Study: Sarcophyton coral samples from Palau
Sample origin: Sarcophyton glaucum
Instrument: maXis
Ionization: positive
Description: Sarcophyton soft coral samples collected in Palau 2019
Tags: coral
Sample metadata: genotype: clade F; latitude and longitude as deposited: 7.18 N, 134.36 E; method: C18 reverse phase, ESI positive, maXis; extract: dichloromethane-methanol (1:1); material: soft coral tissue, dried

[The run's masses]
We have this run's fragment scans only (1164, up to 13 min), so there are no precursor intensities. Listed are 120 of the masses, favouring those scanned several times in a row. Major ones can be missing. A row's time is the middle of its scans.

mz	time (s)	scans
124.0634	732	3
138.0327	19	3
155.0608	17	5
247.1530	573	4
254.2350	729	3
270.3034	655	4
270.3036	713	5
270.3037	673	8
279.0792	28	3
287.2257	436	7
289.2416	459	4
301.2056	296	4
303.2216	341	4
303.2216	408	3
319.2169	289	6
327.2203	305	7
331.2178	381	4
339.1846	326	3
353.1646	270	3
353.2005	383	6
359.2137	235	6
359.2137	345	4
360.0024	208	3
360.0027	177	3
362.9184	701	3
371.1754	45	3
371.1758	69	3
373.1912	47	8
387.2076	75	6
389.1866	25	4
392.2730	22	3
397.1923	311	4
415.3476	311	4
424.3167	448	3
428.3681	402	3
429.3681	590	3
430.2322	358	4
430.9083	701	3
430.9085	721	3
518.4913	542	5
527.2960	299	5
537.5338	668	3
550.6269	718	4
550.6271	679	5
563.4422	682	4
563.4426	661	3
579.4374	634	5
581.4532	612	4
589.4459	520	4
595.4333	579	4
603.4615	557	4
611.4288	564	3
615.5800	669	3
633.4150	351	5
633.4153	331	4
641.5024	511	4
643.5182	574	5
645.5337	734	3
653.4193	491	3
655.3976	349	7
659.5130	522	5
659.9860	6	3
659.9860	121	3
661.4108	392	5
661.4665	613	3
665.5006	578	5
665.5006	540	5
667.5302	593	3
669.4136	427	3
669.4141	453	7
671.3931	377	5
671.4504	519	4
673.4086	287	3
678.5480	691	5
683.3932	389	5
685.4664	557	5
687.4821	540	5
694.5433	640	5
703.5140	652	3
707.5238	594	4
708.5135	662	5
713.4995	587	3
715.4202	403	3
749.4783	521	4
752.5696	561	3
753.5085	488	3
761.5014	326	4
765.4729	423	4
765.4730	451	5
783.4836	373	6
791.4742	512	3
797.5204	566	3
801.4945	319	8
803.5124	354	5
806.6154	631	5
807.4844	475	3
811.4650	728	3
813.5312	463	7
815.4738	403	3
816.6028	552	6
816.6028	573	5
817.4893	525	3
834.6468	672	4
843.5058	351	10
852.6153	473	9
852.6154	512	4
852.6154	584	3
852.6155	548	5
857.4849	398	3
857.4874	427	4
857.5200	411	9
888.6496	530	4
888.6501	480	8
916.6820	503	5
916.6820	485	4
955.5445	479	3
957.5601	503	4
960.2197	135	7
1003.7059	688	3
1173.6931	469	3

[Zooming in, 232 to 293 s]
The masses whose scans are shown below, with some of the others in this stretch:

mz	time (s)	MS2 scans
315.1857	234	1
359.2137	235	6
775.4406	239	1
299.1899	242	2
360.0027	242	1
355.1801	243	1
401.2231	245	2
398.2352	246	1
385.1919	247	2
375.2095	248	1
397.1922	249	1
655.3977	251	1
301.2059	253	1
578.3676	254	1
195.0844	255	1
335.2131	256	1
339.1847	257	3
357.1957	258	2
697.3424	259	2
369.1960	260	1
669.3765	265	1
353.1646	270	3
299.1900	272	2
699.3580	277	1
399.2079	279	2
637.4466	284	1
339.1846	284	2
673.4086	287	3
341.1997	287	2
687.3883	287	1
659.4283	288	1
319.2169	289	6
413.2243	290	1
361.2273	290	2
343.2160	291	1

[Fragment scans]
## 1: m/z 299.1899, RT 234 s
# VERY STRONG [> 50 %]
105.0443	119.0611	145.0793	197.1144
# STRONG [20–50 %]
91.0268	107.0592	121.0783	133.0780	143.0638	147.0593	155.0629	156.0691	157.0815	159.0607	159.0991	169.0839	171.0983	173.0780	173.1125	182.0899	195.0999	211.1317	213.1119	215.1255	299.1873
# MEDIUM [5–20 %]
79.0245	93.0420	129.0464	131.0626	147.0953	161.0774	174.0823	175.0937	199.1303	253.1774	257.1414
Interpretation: Losses from the precursor: C3H6 to 257.1414. Formula: undetermined. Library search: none.

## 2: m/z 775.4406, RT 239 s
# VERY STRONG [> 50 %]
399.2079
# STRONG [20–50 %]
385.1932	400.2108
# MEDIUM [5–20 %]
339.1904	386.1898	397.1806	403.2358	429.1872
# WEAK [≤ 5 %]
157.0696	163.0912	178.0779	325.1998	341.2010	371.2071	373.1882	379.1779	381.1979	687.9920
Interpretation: Best ion formula, uncertain: C44H64NaO10+.

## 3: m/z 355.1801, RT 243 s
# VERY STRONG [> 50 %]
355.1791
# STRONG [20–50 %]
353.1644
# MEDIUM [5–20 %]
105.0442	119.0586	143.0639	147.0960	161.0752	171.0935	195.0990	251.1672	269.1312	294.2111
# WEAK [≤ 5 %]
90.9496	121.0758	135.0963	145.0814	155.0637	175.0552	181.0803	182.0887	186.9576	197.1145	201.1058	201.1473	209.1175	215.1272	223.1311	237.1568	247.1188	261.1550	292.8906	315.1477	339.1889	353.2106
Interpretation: Fragments with one fitting formula: 121.0758 C7H9N2+, 105.0442 C6H5N2+. Formula: undetermined. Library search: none.

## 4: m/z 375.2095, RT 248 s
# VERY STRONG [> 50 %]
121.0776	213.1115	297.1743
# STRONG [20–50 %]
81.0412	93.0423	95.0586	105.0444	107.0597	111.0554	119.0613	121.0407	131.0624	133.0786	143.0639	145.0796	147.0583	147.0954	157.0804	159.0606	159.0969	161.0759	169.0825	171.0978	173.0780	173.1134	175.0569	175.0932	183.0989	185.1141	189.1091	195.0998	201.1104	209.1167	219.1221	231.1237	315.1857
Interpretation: Fragments with one fitting formula: 111.0554 C5H7N2O+, 105.0444 C6H5N2+. Formula: undetermined. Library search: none.

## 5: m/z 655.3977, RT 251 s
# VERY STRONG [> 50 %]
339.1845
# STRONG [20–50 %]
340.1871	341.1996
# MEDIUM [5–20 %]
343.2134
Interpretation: Best ion formula, uncertain: C40H56NaO6+. Much of the strong signal is not assigned to this ion.

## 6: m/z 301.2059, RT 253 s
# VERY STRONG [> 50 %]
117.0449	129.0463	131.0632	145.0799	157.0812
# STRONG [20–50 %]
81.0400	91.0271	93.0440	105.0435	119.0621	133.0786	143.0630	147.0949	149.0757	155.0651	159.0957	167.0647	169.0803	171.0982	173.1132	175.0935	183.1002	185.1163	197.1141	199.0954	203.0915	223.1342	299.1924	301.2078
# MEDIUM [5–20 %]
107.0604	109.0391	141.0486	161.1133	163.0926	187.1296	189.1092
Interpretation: Formula: undetermined. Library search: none.

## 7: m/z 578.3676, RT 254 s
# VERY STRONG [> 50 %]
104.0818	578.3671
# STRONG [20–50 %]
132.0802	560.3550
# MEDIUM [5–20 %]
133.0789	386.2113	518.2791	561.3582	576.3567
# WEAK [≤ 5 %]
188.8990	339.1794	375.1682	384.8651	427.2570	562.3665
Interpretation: Losses from the precursor: H2O to 560.3550. Fragments with one fitting formula: 132.0802 C9H10N+, 104.0818 C3H10N3O+. Formula candidates: C28H48N7O6+, score 0.14. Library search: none.

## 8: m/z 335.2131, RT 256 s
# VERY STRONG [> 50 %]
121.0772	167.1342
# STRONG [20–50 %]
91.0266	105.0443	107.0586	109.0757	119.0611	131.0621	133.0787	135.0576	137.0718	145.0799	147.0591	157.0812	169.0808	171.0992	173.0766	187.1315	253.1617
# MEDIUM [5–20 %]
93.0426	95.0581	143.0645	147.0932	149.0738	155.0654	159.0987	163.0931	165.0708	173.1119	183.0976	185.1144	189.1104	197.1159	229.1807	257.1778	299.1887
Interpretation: Fragments with one fitting formula: 109.0757 C6H9N2+, 105.0443 C6H5N2+. Formula: undetermined. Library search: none.

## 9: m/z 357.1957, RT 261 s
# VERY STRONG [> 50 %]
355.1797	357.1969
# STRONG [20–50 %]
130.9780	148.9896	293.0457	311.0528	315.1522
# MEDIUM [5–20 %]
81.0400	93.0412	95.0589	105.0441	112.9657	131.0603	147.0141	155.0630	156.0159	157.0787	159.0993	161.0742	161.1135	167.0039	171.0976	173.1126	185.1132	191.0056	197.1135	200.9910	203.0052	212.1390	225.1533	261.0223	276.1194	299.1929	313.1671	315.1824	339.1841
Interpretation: Losses from the precursor: H2O to 339.1841. Fragments with one fitting formula: 131.0603 C8H7N2+, 105.0441 C6H5N2+. Formula: undetermined. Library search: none.

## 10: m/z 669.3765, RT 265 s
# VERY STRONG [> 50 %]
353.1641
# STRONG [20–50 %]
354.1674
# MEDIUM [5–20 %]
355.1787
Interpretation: Formula candidates: C37H53N2O9+, score 0.16. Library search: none.

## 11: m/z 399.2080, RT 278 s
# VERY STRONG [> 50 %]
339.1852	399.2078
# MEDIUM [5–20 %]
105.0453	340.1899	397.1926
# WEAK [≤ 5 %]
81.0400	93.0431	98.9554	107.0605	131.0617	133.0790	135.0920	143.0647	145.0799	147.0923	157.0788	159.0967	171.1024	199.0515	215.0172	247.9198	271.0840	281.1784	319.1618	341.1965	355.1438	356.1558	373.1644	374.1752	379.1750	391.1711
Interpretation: Losses from the precursor: C2H4O2 to 339.1852. Fragments with one fitting formula: 105.0453 C6H5N2+. Formula candidates: C26H27N2O2+, score 0.17. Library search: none.

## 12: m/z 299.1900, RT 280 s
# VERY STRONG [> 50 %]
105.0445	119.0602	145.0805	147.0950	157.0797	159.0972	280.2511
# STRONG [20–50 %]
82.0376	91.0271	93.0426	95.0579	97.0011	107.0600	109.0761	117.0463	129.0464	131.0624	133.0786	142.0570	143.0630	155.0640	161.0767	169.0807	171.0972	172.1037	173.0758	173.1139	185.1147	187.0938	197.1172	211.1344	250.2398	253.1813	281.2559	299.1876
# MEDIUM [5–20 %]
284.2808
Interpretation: Fragments with one fitting formula: 109.0761 C6H9N2+, 107.0600 C6H7N2+. Formula: undetermined. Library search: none.

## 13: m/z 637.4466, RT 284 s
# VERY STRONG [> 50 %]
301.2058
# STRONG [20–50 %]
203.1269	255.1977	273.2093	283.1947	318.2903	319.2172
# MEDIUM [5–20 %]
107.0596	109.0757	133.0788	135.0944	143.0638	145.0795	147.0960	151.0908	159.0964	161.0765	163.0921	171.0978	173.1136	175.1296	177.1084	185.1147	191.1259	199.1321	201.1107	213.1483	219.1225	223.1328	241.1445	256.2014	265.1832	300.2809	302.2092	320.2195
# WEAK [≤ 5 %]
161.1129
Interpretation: Best ion formula, uncertain: C40H61O6+. Much of the strong signal is not assigned to this ion.

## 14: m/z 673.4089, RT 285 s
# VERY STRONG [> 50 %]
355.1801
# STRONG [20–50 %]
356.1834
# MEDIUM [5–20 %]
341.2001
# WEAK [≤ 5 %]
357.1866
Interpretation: Best ion formula, uncertain: C40H58NaO7+. Another ion of the same compound would help confirm this. Much of the strong signal is not assigned to this ion.

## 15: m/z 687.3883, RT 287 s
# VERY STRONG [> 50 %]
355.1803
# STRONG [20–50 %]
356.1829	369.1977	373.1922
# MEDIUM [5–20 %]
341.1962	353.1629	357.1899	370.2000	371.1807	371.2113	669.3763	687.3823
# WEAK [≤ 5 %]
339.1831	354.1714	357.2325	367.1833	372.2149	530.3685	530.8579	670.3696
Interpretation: Formula candidates: C34H59N2O10S+, score 0.09. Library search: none.

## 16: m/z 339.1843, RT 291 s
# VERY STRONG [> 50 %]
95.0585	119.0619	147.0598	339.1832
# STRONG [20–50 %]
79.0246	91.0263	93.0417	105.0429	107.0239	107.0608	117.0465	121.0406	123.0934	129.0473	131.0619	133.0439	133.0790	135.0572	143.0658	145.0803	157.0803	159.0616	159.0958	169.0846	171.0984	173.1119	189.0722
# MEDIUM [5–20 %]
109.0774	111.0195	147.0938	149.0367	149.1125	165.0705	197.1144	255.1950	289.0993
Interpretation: Fragments with one fitting formula: 165.0705 C13H9+, 111.0195 C4H3N2O2+, 107.0608 C6H7N2+. Formula: undetermined. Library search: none.

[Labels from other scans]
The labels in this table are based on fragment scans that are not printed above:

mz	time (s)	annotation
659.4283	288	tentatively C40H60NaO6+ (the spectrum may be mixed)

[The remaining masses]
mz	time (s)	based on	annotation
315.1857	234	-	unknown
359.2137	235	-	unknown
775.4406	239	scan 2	tentatively C44H64NaO10+
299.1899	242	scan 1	unknown
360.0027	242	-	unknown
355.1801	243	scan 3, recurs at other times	unknown (perhaps background, or a peak's tail)
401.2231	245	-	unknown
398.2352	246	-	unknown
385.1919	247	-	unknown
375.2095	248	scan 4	unknown
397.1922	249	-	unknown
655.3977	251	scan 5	tentatively C40H56NaO6+ (the spectrum may be mixed)
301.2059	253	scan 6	unknown
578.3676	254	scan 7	unknown
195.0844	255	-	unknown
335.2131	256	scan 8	unknown
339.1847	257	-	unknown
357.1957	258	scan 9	unknown
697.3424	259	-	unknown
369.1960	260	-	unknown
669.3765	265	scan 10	unknown
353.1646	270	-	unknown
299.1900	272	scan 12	unknown
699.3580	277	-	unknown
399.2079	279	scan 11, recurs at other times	unknown (perhaps background, or a peak's tail)
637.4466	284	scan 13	tentatively C40H61O6+ (the spectrum may be mixed)
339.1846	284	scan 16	unknown
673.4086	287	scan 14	tentatively C40H58NaO7+ (the spectrum may be mixed)
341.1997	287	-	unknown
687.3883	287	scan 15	unknown
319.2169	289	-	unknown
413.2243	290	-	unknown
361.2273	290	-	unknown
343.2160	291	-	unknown